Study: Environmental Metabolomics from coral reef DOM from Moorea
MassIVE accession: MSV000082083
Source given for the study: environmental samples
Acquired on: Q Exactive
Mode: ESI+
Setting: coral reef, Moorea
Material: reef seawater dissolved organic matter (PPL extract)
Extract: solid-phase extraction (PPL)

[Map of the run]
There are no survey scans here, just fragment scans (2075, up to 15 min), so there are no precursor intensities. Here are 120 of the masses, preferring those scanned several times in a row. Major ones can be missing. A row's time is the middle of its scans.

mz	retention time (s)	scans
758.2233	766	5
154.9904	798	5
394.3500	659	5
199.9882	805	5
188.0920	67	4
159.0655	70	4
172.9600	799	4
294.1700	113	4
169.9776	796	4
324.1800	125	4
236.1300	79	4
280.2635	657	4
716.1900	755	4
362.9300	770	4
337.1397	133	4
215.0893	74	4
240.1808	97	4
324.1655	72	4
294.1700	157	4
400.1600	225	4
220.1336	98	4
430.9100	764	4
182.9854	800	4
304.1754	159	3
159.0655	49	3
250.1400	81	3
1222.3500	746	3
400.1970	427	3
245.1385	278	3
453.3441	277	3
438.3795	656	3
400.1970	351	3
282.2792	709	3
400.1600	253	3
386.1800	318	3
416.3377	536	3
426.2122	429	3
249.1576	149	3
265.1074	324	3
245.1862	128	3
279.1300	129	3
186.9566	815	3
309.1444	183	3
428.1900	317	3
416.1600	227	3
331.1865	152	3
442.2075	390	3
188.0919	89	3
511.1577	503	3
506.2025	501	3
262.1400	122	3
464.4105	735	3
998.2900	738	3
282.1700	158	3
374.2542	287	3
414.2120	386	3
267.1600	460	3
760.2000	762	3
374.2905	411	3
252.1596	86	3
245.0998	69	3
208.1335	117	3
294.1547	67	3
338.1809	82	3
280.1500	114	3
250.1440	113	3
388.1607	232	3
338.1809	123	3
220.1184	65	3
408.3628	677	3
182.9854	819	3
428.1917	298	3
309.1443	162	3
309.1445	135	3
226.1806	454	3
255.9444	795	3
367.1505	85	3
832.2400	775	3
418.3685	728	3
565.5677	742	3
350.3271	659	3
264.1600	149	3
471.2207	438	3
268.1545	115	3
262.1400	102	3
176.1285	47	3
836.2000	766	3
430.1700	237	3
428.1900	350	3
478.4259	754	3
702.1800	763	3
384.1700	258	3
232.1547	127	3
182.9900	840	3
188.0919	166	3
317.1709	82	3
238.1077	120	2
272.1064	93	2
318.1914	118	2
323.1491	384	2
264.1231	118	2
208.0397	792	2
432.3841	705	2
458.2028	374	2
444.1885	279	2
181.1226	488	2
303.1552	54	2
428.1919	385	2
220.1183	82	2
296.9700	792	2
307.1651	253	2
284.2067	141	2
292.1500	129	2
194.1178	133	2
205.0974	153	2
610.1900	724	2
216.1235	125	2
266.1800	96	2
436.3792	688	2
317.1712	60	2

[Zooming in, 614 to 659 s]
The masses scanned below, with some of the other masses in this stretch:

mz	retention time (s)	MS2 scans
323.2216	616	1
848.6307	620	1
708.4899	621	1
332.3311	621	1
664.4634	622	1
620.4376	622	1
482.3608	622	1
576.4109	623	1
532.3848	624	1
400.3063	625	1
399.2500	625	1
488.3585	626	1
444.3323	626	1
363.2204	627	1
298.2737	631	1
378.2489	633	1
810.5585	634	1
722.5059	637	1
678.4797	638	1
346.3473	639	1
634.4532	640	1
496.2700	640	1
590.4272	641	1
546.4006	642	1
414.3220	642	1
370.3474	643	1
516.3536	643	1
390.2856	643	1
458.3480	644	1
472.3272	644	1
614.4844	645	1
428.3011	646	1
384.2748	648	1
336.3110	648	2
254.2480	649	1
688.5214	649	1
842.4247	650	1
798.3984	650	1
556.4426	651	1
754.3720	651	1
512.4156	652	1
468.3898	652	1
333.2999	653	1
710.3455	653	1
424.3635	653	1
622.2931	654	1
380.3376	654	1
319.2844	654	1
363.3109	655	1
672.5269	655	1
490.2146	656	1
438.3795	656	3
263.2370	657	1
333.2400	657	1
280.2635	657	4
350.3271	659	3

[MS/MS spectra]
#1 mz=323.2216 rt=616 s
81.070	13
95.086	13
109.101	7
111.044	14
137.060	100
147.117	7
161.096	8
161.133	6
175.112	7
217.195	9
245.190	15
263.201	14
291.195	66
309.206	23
Likely formula C19H30O4 ([M+H]+, ion C19H31O4+). Estimated probability 0.77.
Fragment ions: 81.070 = C6H9+ | 95.086 = C7H11+ | 109.101 = C8H13+ | 111.044 = C6H7O2+ | 137.060 = C8H9O2+ (C11H22O2 lost) | 147.117 = C11H15+ (C8H16O4 lost) | 161.096 = C11H13O+ (C8H18O3 lost) | 161.133 = C12H17+ (C7H14O4 lost) | 175.112 = C12H15O+ (C7H16O3 lost) | 217.195 = C16H25+ (C3H6O4 lost) | 245.190 = C17H25O+ (C2H6O3 lost) | 263.201 = C17H27O2+ (C2H4O2 lost) | 291.195 = C18H27O3+ (CH4O lost) | 309.206 = C18H29O4+ (CH2 lost)

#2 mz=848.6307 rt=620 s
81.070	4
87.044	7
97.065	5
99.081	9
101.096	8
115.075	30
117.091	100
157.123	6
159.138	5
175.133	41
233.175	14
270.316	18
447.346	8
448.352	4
[M+NH4]+ of C42H86O15, probably CC(O)COC(C)COC(C)COC(C)COC(C)COC(C)COC(C)COC(C)COC(C)COC(C)COC(C)COC(C)COC(C)COC(C)CO. Estimated probability 0.78. Likely class: Organooxygen compounds.
Fragment ions: 87.044 = C4H7O2+ | 97.065 = C6H9O+ | 99.081 = C6H11O+ | 101.096 = C6H13O+ | 115.075 = C6H11O2+ | 117.091 = C6H13O2+ | 157.123 = C9H17O2+ | 159.138 = C9H19O2+ | 175.133 = C9H19O3+ | 233.175 = C12H25O4+ | 270.316 = C18H40N+
Structure candidates for C42H86O15 [M+NH4]+, most likely first: CC(O)COC(C)COC(C)COC(C)COC(C)COC(C)COC(C)COC(C)COC(C)COC(C)COC(C)COC(C)COC(C)COC(C)CO, p=0.78 | something else, p=0.22

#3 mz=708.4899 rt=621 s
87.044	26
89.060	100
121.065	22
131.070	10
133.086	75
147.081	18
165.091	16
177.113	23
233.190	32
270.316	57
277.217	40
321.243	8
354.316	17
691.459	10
Ion formula C36H70NO12+; adduct and structure open. Estimated probability 0.98.
Fragment ions: 87.044 = C4H7O2+ | 89.060 = C4H9O2+ | 121.065 = C8H9O+ | 131.070 = C6H11O3+ | 133.086 = C6H13O3+ | 147.081 = C10H11O+ | 165.091 = C10H13O2+ | 177.113 = C8H17O4+ | 233.190 = C16H25O+ | 270.316 = C18H40N+ | 277.217 = C18H29O2+ | 321.243 = C20H33O3+ | 354.316 = C25H40N+

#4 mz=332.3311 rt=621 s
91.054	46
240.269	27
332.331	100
[M]+ of C23H42N: Benzyl-dimethyl-tetradecylammonium, CCCCCCCCCCCCCC[N+](C)(C)Cc1ccccc1, or an isomer much like it. Estimated probability 0.97.
Fragment ions: 91.054 = C7H7+ | 240.269 = C16H34N+ (C7H8 lost) | 332.331 = C23H42N+ precursor

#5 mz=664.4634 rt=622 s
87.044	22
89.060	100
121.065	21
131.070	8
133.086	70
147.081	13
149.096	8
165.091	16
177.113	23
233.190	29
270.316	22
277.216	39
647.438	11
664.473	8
Ion formula C34H66NO11+; adduct and structure open. Estimated probability 1.00.
Fragment ions: 87.044 = C4H7O2+ | 89.060 = C4H9O2+ | 121.065 = C8H9O+ | 131.070 = C6H11O3+ | 133.086 = C6H13O3+ | 147.081 = C10H11O+ | 149.096 = C10H13O+ | 165.091 = C10H13O2+ | 177.113 = C8H17O4+ | 233.190 = C16H25O+ | 270.316 = C18H40N+ | 277.216 = C18H29O2+ | 647.438 = C34H63O11+ (NH3 lost)

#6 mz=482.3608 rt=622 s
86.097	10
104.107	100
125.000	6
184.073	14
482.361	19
Likely the lipid LPC O-16:0 (C24H52NO6P, [M+H]+). Estimated probability 0.84.
Fragment ions: 86.097 = C5H12N+ | 104.107 = C5H14NO+ | 125.000 = C2H6O4P+ | 184.073 = C5H15NO4P+ | 482.361 = C24H53NO6P+ precursor

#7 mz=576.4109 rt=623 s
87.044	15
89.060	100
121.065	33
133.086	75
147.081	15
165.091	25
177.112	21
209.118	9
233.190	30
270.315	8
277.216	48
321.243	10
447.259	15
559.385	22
[M+NH4]+ of C30H54O9; best candidate, uncertain: Anapoe-X-114, CC(C)(C)CC(C)(C)c1ccc(OCCOCCOCCOCCOCCOCCOCCOCCO)cc1. Estimated probability 0.53.
Fragment ions: 87.044 = C4H7O2+ | 89.060 = C4H9O2+ | 121.065 = C8H9O+ | 133.086 = C6H13O3+ | 147.081 = C10H11O+ | 165.091 = C10H13O2+ | 177.112 = C8H17O4+ | 209.118 = C12H17O3+ | 233.190 = C16H25O+ | 270.315 = C18H40N+ | 277.216 = C18H29O2+ | 447.259 = C22H39O9+ (C8H19N lost) | 559.385 = C30H55O9+ (NH3 lost)
Structure candidates for C30H54O9 [M+NH4]+, most likely first: Anapoe-X-114, CC(C)(C)CC(C)(C)c1ccc(OCCOCCOCCOCCOCCOCCOCCOCCO)cc1, p=0.53 | CCCCCCCCc1ccc(OCCOCCOCCOCCOCCOCCOCCOCCO)cc1, p=0.11 | something else, p=0.36

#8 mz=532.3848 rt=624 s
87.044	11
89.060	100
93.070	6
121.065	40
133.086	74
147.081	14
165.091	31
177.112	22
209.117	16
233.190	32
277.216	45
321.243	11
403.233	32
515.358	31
[M+NH4]+ of C28H50O8, probably CC(C)(C)CC(C)(C)c1ccc(OCCOCCOCCOCCOCCOCCOCCO)cc1. Estimated probability 0.78. Likely class: Benzene and substituted derivatives.
Fragment ions: 87.044 = C4H7O2+ | 93.070 = C7H9+ | 121.065 = C8H9O+ | 147.081 = C10H11O+ | 165.091 = C10H13O2+ | 209.117 = C12H17O3+ | 233.190 = C16H25O+ (*CCOc1ccc(C(C)(C)CC(C)(C)C)cc1) | 277.216 = C18H29O2+ (*CCOCCOc1ccc(C(C)(C)CC(C)(C)C)cc1) | 403.233 = C20H35O8+ (*c1ccc(OCCOCCOCCOCCOCCOCCOCCO)cc1) | 515.358 = C28H51O8+ (NH3 lost)
Structure candidates for C28H50O8 [M+NH4]+, most likely first: CC(C)(C)CC(C)(C)c1ccc(OCCOCCOCCOCCOCCOCCOCCO)cc1, p=0.78 | something else, p=0.22

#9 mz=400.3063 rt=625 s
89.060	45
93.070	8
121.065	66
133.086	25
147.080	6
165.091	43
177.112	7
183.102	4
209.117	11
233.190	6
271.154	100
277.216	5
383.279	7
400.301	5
[M+NH4]+ of C22H38O5, probably Triton X-45(n=4), CC(C)(C)CC(C)(C)c1ccc(OCCOCCOCCOCCO)cc1. Estimated probability 0.79. Likely class: Benzene and substituted derivatives.
Fragment ions: 93.070 = C7H9+ | 121.065 = C8H9O+ | 147.080 = C10H11O+ | 165.091 = C10H13O2+ | 209.117 = C12H17O3+ | 271.154 = C14H23O5+ (*c1ccc(OCCOCCOCCOCCO)cc1) | 383.279 = C22H39O5+ (NH3 lost)
Structure candidates for C22H38O5 [M+NH4]+, most likely first: Triton X-45(n=4), CC(C)(C)CC(C)(C)c1ccc(OCCOCCOCCOCCO)cc1, p=0.79 | something else, p=0.21

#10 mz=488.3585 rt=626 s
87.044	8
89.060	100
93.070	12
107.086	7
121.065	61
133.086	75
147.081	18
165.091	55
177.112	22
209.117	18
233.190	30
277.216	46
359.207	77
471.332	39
[M+NH4]+ of C26H46O7, probably CC(C)(C)CC(C)(C)c1ccc(OCCOCCOCCOCCOCCOCCO)cc1. Estimated probability 0.76.
Fragment ions: 87.044 = C4H7O2+ | 93.070 = C7H9+ | 107.086 = C8H11+ | 121.065 = C8H9O+ | 147.081 = C10H11O+ | 165.091 = C10H13O2+ | 209.117 = C12H17O3+ | 233.190 = C16H25O+ (*CCOc1ccc(C(C)(C)CC(C)(C)C)cc1) | 359.207 = C18H31O7+ (*c1ccc(OCCOCCOCCOCCOCCOCCO)cc1) | 471.332 = C26H47O7+ (NH3 lost)
Structure candidates for C26H46O7 [M+NH4]+, most likely first: CC(C)(C)CC(C)(C)c1ccc(OCCOCCOCCOCCOCCOCCO)cc1, p=0.76 | something else, p=0.24

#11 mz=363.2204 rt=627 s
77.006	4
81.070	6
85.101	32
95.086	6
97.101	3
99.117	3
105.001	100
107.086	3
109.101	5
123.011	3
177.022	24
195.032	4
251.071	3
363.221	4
Likely formula C18H34O5S ([M+H]+, ion C18H35O5S+). Estimated probability 0.95.
Fragment ions: 81.070 = C6H9+ | 85.101 = C6H13+ | 95.086 = C7H11+ | 105.001 = C3H5O2S+ | 109.101 = C8H13+ | 177.022 = C6H9O4S+ (C12H26O lost) | 363.221 = C18H35O5S+ precursor
Structure candidates for C18H34O5S [M+H]+, most likely first: CCCCCCCCCCCCOC(=O)CCS(=O)CCC(=O)O (in silico), p=0.12 | something else, p=0.88

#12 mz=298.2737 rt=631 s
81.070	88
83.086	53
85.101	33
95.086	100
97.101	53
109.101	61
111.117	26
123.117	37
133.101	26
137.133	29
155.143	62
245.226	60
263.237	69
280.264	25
Ion formula C18H36NO2+; adduct and structure open. Estimated probability 1.00.
Fragment ions: 81.070 = C6H9+ | 83.086 = C6H11+ | 85.101 = C6H13+ | 95.086 = C7H11+ | 97.101 = C7H13+ | 109.101 = C8H13+ (C10H23NO2 lost) | 111.117 = C8H15+ (C10H21NO2 lost) | 123.117 = C9H15+ (C9H21NO2 lost) | 133.101 = C10H13+ | 137.133 = C10H17+ (C8H19NO2 lost) | 155.143 = C10H19O+ (C8H17NO lost) | 245.226 = C18H29+ (2 H2O + NH3 lost) | 263.237 = C18H31O+ (H2O + NH3 lost) | 280.264 = C18H34NO+ (H2O lost)

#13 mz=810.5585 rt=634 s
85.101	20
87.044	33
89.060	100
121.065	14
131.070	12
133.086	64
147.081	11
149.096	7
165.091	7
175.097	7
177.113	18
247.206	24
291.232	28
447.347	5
Tentatively CCCCCCCCCc1ccc(OCCOCCOCCOCCOCCOCCOCCOCCOCCOCCOCCOCCOCCO)cc1 or a related isomer (C41H76O14, [M+NH4]+). Estimated probability 0.52.
Fragment ions: 85.101 = C6H13+ | 87.044 = C4H7O2+ | 89.060 = C4H9O2+ | 121.065 = C8H9O+ | 131.070 = C6H11O3+ | 133.086 = C6H13O3+ | 147.081 = C10H11O+ | 149.096 = C10H13O+ | 165.091 = C10H13O2+ | 175.097 = C8H15O4+ | 177.113 = C8H17O4+ | 247.206 = C17H27O+ | 291.232 = C19H31O2+
Structure candidates for C41H76O14 [M+NH4]+, most likely first: CCCCCCCCCc1ccc(OCCOCCOCCOCCOCCOCCOCCOCCOCCOCCOCCOCCOCCO)cc1, p=0.23 | CCCCCCC(C)(C)c1ccc(OCCOCCOCCOCCOCCOCCOCCOCCOCCOCCOCCOCCOCCO)cc1, p=0.05 | CCC(C)CCC(CC)c1ccc(OCCOCCOCCOCCOCCOCCOCCOCCOCCOCCOCCOCCOCCO)cc1, p=0.05 | CCCCCC(C)(CC)c1ccc(OCCOCCOCCOCCOCCOCCOCCOCCOCCOCCOCCOCCOCCO)cc1, p=0.03 | something else, p=0.64

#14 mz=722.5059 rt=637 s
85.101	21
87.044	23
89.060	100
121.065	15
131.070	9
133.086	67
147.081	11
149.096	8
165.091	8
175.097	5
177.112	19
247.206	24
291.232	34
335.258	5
Tentatively CCCCCCCCCc1ccc(OCCOCCOCCOCCOCCOCCOCCOCCOCCOCCOCCO)cc1 or a related isomer (C37H68O12, [M+NH4]+). Estimated probability 0.52.
Fragment ions: 85.101 = C6H13+ | 87.044 = C4H7O2+ | 89.060 = C4H9O2+ | 121.065 = C8H9O+ | 131.070 = C6H11O3+ | 133.086 = C6H13O3+ | 147.081 = C10H11O+ | 149.096 = C10H13O+ | 165.091 = C10H13O2+ | 175.097 = C8H15O4+ | 177.112 = C8H17O4+ | 247.206 = C17H27O+ | 291.232 = C19H31O2+ | 335.258 = C21H35O3+
Structure candidates for C37H68O12 [M+NH4]+, most likely first: CCCCCCCCCc1ccc(OCCOCCOCCOCCOCCOCCOCCOCCOCCOCCOCCO)cc1, p=0.34 | CCCCCCC(C)(C)c1ccc(OCCOCCOCCOCCOCCOCCOCCOCCOCCOCCOCCO)cc1, p=0.09 | CCC(C)CCC(CC)c1ccc(OCCOCCOCCOCCOCCOCCOCCOCCOCCOCCOCCO)cc1, p=0.04 | something else, p=0.53

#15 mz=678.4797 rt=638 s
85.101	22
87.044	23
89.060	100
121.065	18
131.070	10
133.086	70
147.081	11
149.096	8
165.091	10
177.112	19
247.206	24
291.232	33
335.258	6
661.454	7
Tentatively CCCCCCCCCc1ccc(OCCOCCOCCOCCOCCOCCOCCOCCOCCOCCO)cc1 or a related isomer (C35H64O11, [M+NH4]+). Estimated probability 0.52. Likely class: Phenol ethers.
Fragment ions: 85.101 = C6H13+ | 87.044 = C4H7O2+ | 89.060 = C4H9O2+ | 121.065 = C8H9O+ | 131.070 = C6H11O3+ | 133.086 = C6H13O3+ | 147.081 = C10H11O+ | 149.096 = C10H13O+ | 165.091 = C10H13O2+ | 177.112 = C8H17O4+ | 247.206 = C17H27O+ | 291.232 = C19H31O2+ | 335.258 = C21H35O3+ | 661.454 = C35H65O11+ (NH3 lost)
Structure candidates for C35H64O11 [M+NH4]+, most likely first: CCCCCCCCCc1ccc(OCCOCCOCCOCCOCCOCCOCCOCCOCCOCCO)cc1, p=0.18 | CCCCCCC(C)(C)c1ccc(OCCOCCOCCOCCOCCOCCOCCOCCOCCOCCO)cc1, p=0.14 | CC(C)CC(C)CC(C)c1ccc(OCCOCCOCCOCCOCCOCCOCCOCCOCCOCCO)cc1, p=0.06 | something else, p=0.62

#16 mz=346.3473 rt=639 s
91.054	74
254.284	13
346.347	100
Ion formula C24H44N+; adduct and structure open. Estimated probability 1.00.
Fragment ions: 91.054 = C7H7+ | 254.284 = C17H36N+ (C7H8 lost) | 346.347 = C24H44N+ precursor
Structure candidates, most likely first: benzyl-dimethyl-pentadecylazanium, CCCCCCCCCCCCCCC[N+](C)(C)Cc1ccccc1 as [M]+, p=0.30 | N-benzylheptadecan-1-amine, CCCCCCCCCCCCCCCCCNCc1ccccc1 as [M+H]+, p=0.10 | N-benzyl-N-methylhexadecan-1-amine, CCCCCCCCCCCCCCCCN(C)Cc1ccccc1 as [M+H]+, p=0.03 | something else, p=0.57

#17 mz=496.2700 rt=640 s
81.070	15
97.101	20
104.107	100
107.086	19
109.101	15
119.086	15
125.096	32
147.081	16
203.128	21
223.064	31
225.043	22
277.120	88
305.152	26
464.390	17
Low-mass fragments fit 125.096 C8H13O+, 119.086 C9H11+, 109.101 C8H13+, 107.086 C8H11+, 104.107 C5H14NO+, 97.101 C7H13+, 81.070 C6H9+. No confident formula. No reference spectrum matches.

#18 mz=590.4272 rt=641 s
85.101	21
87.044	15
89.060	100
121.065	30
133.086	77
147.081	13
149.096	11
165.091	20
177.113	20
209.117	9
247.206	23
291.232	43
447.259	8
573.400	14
Tentatively CCCCCCCCCc1ccc(OCCOCCOCCOCCOCCOCCOCCOCCO)cc1 or a related isomer (C31H56O9, [M+NH4]+). Estimated probability 0.52. Likely class: Phenol ethers.
Fragment ions: 85.101 = C6H13+ | 87.044 = C4H7O2+ | 121.065 = C8H9O+ | 147.081 = C10H11O+ | 149.096 = C10H13O+ | 165.091 = C10H13O2+ | 209.117 = C12H17O3+ | 247.206 = C17H27O+ | 291.232 = C19H31O2+ | 447.259 = C22H39O9+ (C9H21N lost) | 573.400 = C31H57O9+ (NH3 lost)
Structure candidates for C31H56O9 [M+NH4]+, most likely first: CCCCCCCCCc1ccc(OCCOCCOCCOCCOCCOCCOCCOCCO)cc1, p=0.30 | CCCCCCC(C)(C)c1ccc(OCCOCCOCCOCCOCCOCCOCCOCCO)cc1, p=0.20 | something else, p=0.50

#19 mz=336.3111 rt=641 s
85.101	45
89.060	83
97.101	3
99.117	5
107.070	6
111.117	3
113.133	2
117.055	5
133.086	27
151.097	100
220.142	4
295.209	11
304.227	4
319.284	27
[M+NH4]+ of C18H38O4; probably Triethylene Glycol Monododecyl Ether, CCCCCCCCCCCCOCCOCCOCCO or a near isomer. Estimated probability 0.72.
Fragment ions: 85.101 = C6H13+ | 99.117 = C7H15+ | 107.070 = C4H11O3+ | 117.055 = C5H9O3+ | 151.097 = C6H15O4+ (C12H27N lost) | 319.284 = C18H39O4+ (NH3 lost)

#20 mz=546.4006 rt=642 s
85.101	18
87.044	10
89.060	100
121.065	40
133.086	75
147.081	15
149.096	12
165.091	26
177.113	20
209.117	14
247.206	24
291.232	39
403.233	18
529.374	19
Tentatively CCCCCCCCCc1ccc(OCCOCCOCCOCCOCCOCCOCCO)cc1 or a related isomer (C29H52O8, [M+NH4]+). Estimated probability 0.52. Likely class: Benzene and substituted derivatives.
Fragment ions: 85.101 = C6H13+ | 87.044 = C4H7O2+ | 121.065 = C8H9O+ | 147.081 = C10H11O+ | 149.096 = C10H13O+ | 165.091 = C10H13O2+ | 209.117 = C12H17O3+ | 247.206 = C17H27O+ | 291.232 = C19H31O2+ | 403.233 = C20H35O8+ (C9H21N lost) | 529.374 = C29H53O8+ (NH3 lost)
Structure candidates for C29H52O8 [M+NH4]+, most likely first: CCCCCCCCCc1ccc(OCCOCCOCCOCCOCCOCCOCCO)cc1, p=0.22 | CCCCCCC(C)(C)c1ccc(OCCOCCOCCOCCOCCOCCOCCO)cc1, p=0.18 | something else, p=0.60

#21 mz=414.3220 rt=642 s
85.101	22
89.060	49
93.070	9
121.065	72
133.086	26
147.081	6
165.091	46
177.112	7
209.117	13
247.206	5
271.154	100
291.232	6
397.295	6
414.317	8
Likely formula C23H40O5 ([M+NH4]+, ion C23H44NO5+). Estimated probability 1.00.
Fragment ions: 85.101 = C6H13+ | 93.070 = C7H9+ | 121.065 = C8H9O+ | 147.081 = C10H11O+ | 165.091 = C10H13O2+ | 209.117 = C12H17O3+ | 271.154 = C14H23O5+ (C9H21N lost) | 397.295 = C23H41O5+ (NH3 lost) | 414.317 = C23H44NO5+ precursor

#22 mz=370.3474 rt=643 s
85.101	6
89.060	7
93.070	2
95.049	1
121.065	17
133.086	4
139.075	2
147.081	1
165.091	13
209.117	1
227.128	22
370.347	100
Low-mass fragments fit 165.091 C10H13O2+, 133.086 C6H13O3+, 121.065 C8H9O+, 93.070 C7H9+, 89.060 C4H9O2+, 85.101 C6H13+. No confident formula. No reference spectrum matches.

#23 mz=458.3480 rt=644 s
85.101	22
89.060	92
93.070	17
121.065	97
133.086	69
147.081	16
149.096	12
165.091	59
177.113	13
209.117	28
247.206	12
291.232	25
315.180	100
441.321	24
Likely formula C25H44O6 ([M+NH4]+, ion C25H48NO6+). Estimated probability 0.98.
Fragment ions: 85.101 = C6H13+ | 93.070 = C7H9+ | 121.065 = C8H9O+ | 147.081 = C10H11O+ | 149.096 = C10H13O+ | 165.091 = C10H13O2+ | 209.117 = C12H17O3+ | 247.206 = C17H27O+ | 315.180 = C16H27O6+ (C9H21N lost) | 441.321 = C25H45O6+ (NH3 lost)
Structure candidates for C25H44O6 [M+NH4]+, most likely first: CCCCCCC(C)(C)c1ccc(OCCOCCOCCOCCOCCO)cc1, p=0.28 | CCCCCCCCCc1ccc(OCCOCCOCCOCCOCCO)cc1, p=0.14 | something else, p=0.58

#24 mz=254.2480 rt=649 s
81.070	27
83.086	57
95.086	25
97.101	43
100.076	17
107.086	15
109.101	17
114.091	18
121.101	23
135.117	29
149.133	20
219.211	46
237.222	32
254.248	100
Likely formula C16H31NO ([M+H]+, ion C16H32NO+). Estimated probability 0.74.
Fragment ions: 81.070 = C6H9+ (C10H23NO lost) | 83.086 = C6H11+ (C10H21NO lost) | 95.086 = C7H11+ (C9H21NO lost) | 97.101 = C7H13+ (C9H19NO lost) | 100.076 = C5H10NO+ (C11H22 lost) | 107.086 = C8H11+ | 109.101 = C8H13+ (C8H19NO lost) | 114.091 = C6H12NO+ (C10H20 lost) | 121.101 = C9H13+ | 135.117 = C10H15+ | 219.211 = C16H27+ (H2O + NH3 lost) | 237.222 = C16H29O+ (NH3 lost) | 254.248 = C16H32NO+ precursor

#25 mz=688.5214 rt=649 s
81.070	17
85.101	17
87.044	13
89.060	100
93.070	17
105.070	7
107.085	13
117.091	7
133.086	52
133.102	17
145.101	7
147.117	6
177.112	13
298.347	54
Ion formula probably C34H74NO12+. Estimated probability 0.74. Likely class: Organooxygen compounds.
Fragment ions: 81.070 = C6H9+ | 85.101 = C6H13+ | 87.044 = C4H7O2+ | 89.060 = C4H9O2+ | 93.070 = C7H9+ | 105.070 = C8H9+ | 107.085 = C8H11+ | 117.091 = C6H13O2+ | 133.086 = C6H13O3+ | 133.102 = C10H13+ | 145.101 = C11H13+ | 147.117 = C11H15+ | 177.112 = C8H17O4+ | 298.347 = C20H44N+

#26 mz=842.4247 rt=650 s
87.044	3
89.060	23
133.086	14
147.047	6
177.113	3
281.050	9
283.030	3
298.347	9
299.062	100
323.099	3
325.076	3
Likely siloxane background ion. Estimated probability 0.95.

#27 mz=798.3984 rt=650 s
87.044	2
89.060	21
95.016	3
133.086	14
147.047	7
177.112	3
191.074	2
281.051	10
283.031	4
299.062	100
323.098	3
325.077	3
Likely siloxane background ion. Estimated probability 0.95.

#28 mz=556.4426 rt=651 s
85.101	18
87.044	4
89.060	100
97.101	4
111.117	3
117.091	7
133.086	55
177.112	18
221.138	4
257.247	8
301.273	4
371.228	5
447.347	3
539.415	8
Tentatively Octaethylene glycol monododecyl ether, CCCCCCCCCCCCOCCOCCOCCOCCOCCOCCOCCOCCO or a related isomer (C28H58O9, [M+NH4]+). Estimated probability 0.58.
Fragment ions: 85.101 = C6H13+ | 87.044 = C4H7O2+ | 89.060 = C4H9O2+ | 97.101 = C7H13+ | 117.091 = C6H13O2+ | 133.086 = C6H13O3+ | 177.112 = C8H17O4+ | 257.247 = C16H33O2+ | 301.273 = C18H37O3+ | 371.228 = C16H35O9+ (C12H27N lost) | 539.415 = C28H59O9+ (NH3 lost)

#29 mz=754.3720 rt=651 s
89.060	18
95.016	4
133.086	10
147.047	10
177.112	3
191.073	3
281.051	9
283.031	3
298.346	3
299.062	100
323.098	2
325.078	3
Likely siloxane background ion. Estimated probability 0.95.

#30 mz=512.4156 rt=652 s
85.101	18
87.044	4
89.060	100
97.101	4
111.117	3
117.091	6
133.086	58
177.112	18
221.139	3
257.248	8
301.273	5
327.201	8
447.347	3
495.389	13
[M+NH4]+ of C26H54O8; probably Dodecylheptaglycol, CCCCCCCCCCCCOCCOCCOCCOCCOCCOCCOCCO or a near isomer. Estimated probability 0.70.
Fragment ions: 85.101 = C6H13+ | 89.060 = C4H9O2+ | 97.101 = C7H13+ | 117.091 = C6H13O2+ | 133.086 = C6H13O3+ | 177.112 = C8H17O4+ | 257.248 = C16H33O2+ | 327.201 = C14H31O8+ (C12H27N lost) | 495.389 = C26H55O8+ (NH3 lost)

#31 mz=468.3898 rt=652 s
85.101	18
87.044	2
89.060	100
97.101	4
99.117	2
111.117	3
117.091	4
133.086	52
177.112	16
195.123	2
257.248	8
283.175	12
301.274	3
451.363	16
Likely formula C24H50O7 ([M+NH4]+, ion C24H54NO7+). Estimated probability 0.82. Likely class: Organooxygen compounds.
Fragment ions: 85.101 = C6H13+ | 97.101 = C7H13+ | 257.248 = C16H33O2+ | 283.175 = C12H27O7+ (C12H27N lost) | 451.363 = C24H51O7+ (NH3 lost)
Structure candidates for C24H50O7 [M+NH4]+, most likely first: Hexaethylene glycol monododecyl ether, CCCCCCCCCCCCOCCOCCOCCOCCOCCOCCO, p=0.38 | CCCCCCCCCCC(C)OCCOCCOCCOCCOCCOCCO (in silico), p=0.05 | something else, p=0.57

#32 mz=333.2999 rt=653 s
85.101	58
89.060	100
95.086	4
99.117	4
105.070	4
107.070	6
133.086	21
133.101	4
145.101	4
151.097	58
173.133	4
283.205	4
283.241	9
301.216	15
Ion formula C19H41O4+; adduct and structure open. Estimated probability 1.00.
Fragment ions: 85.101 = C6H13+ | 105.070 = C8H9+ | 107.070 = C4H11O3+ | 151.097 = C6H15O4+ (C13H26 lost)

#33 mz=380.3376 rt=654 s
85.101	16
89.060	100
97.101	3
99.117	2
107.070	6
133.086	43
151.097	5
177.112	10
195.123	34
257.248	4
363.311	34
[M+NH4]+ of C20H42O5; probably 3,6,9,12-Tetraoxatetracosan-1-ol, CCCCCCCCCCCCOCCOCCOCCOCCO or a near isomer. Estimated probability 0.83.
Fragment ions: 85.101 = C6H13+ | 107.070 = C4H11O3+ | 151.097 = C6H15O4+ | 195.123 = C8H19O5+ (C12H27N lost) | 363.311 = C20H43O5+ (NH3 lost)

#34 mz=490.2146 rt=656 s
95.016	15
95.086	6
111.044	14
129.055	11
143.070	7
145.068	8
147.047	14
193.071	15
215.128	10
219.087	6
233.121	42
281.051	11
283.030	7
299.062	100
Low-mass fragments fit 143.070 C7H11O3+, 129.055 C6H9O3+, 111.044 C6H7O2+, 95.086 C7H11+. No confident formula. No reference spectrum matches.

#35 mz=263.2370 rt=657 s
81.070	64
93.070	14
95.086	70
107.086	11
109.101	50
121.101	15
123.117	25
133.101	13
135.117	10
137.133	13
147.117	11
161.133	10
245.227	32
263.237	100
Ion formula C18H31O+; adduct and structure open. Estimated probability 1.00.
Fragment ions: 81.070 = C6H9+ (C12H22O lost) | 93.070 = C7H9+ (C11H22O lost) | 95.086 = C7H11+ (C11H20O lost) | 107.086 = C8H11+ (C10H20O lost) | 109.101 = C8H13+ (C10H18O lost) | 121.101 = C9H13+ (C9H18O lost) | 123.117 = C9H15+ (C9H16O lost) | 133.101 = C10H13+ (C8H18O lost) | 135.117 = C10H15+ (C8H16O lost) | 137.133 = C10H17+ (C8H14O lost) | 147.117 = C11H15+ (C7H16O lost) | 161.133 = C12H17+ (C6H14O lost) | 245.227 = C18H29+ (H2O lost) | 263.237 = C18H31O+ precursor

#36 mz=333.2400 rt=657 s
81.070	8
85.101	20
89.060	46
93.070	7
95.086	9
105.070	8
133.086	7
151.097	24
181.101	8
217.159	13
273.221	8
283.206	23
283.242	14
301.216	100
Ion formula probably C21H33O3+. Estimated probability 0.76.
Fragment ions: 81.070 = C6H9+ | 85.101 = C6H13+ | 93.070 = C7H9+ | 95.086 = C7H11+ | 105.070 = C8H9+ | 181.101 = C14H13+ | 217.159 = C15H21O+ (C6H12O2 lost) | 273.221 = C19H29O+ (C2H4O2 lost) | 283.206 = C20H27O+ | 301.216 = C20H29O2+ (CH4O lost)

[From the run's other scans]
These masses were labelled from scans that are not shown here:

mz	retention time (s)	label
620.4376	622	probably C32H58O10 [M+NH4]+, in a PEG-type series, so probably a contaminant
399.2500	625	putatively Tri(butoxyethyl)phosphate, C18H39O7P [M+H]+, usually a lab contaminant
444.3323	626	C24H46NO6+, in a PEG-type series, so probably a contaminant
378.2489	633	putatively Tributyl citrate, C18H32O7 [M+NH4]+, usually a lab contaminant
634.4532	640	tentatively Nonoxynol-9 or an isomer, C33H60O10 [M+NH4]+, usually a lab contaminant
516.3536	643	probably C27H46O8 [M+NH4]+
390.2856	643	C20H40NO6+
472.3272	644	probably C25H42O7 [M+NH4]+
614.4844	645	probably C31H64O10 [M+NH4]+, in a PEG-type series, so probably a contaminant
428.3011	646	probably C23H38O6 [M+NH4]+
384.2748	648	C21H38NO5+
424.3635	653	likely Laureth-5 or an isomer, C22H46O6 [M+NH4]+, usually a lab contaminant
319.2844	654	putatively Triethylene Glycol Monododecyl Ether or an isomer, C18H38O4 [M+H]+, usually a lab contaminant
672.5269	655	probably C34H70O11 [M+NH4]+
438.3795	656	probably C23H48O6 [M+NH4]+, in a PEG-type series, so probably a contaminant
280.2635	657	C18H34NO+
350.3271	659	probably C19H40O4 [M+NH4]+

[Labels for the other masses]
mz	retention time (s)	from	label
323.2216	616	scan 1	probably C19H30O4 [M+H]+
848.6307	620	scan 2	likely CC(O)COC(C)COC(C)COC(C)COC(C)COC(C)COC(C)COC(C)COC(C)COC(C)COC(C)COC(C)COC(C)COC(C)CO, C42H86O15 [M+NH4]+, usually a lab contaminant
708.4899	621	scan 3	C36H70NO12+, in a PEG-type series, so probably a contaminant
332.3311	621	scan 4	Benzyl-dimethyl-tetradecylammonium or an isomer, C23H42N [M]+, usually a lab contaminant
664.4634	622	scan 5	C34H66NO11+, in a PEG-type series, so probably a contaminant
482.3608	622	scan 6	likely LPC O-16:0, C24H52NO6P [M+H]+
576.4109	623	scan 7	tentatively Anapoe-X-114, C30H54O9 [M+NH4]+, usually a lab contaminant
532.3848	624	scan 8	likely CC(C)(C)CC(C)(C)c1ccc(OCCOCCOCCOCCOCCOCCOCCO)cc1, C28H50O8 [M+NH4]+, usually a lab contaminant
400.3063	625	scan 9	likely Triton X-45(n=4), C22H38O5 [M+NH4]+, usually a lab contaminant
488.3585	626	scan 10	likely CC(C)(C)CC(C)(C)c1ccc(OCCOCCOCCOCCOCCOCCO)cc1, C26H46O7 [M+NH4]+, usually a lab contaminant
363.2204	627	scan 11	probably C18H34O5S [M+H]+
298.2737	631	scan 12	C18H36NO2+
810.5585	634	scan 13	tentatively CCCCCCCCCc1ccc(OCCOCCOCCOCCOCCOCCOCCOCCOCCOCCOCCOCCOCCO)cc1 or an isomer, C41H76O14 [M+NH4]+, usually a lab contaminant
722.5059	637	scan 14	tentatively CCCCCCCCCc1ccc(OCCOCCOCCOCCOCCOCCOCCOCCOCCOCCOCCO)cc1 or an isomer, C37H68O12 [M+NH4]+, usually a lab contaminant
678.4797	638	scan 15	tentatively CCCCCCCCCc1ccc(OCCOCCOCCOCCOCCOCCOCCOCCOCCOCCO)cc1 or an isomer, C35H64O11 [M+NH4]+, usually a lab contaminant
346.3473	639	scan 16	C24H44N+
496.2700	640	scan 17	unknown
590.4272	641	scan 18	tentatively CCCCCCCCCc1ccc(OCCOCCOCCOCCOCCOCCOCCOCCO)cc1 or an isomer, C31H56O9 [M+NH4]+, usually a lab contaminant
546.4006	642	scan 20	tentatively CCCCCCCCCc1ccc(OCCOCCOCCOCCOCCOCCOCCO)cc1 or an isomer, C29H52O8 [M+NH4]+, usually a lab contaminant
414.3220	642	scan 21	probably C23H40O5 [M+NH4]+
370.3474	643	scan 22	unknown
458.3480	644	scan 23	probably C25H44O6 [M+NH4]+
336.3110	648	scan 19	likely Triethylene Glycol Monododecyl Ether or an isomer, C18H38O4 [M+NH4]+, usually a lab contaminant
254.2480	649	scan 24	probably C16H31NO [M+H]+
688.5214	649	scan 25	tentatively C34H74NO12+
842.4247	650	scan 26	probably a siloxane background ion
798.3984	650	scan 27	probably a siloxane background ion
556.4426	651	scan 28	tentatively Octaethylene glycol monododecyl ether or an isomer, C28H58O9 [M+NH4]+, usually a lab contaminant
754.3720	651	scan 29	probably a siloxane background ion
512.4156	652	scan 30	likely Dodecylheptaglycol or an isomer, C26H54O8 [M+NH4]+, usually a lab contaminant
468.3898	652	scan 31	probably C24H50O7 [M+NH4]+, in a PEG-type series, so probably a contaminant
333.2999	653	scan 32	C19H41O4+
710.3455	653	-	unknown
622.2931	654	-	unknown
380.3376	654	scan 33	likely 3,6,9,12-Tetraoxatetracosan-1-ol or an isomer, C20H42O5 [M+NH4]+, usually a lab contaminant
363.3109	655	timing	probably [M+H]+ of the molecule that gives 380.3376 (likely 3,6,9,12-Tetraoxatetracosan-1-ol or an isomer), usually a lab contaminant
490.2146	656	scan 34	unknown
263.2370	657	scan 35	C18H31O+
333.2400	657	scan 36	tentatively C21H33O3+

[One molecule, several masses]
- At 654 s, 2 masses probably come from one molecule, likely 3,6,9,12-Tetraoxatetracosan-1-ol or an isomer (C20H42O5), usually a lab contaminant: 380.3376 [M+NH4]+ and 363.3109 [M+H]+.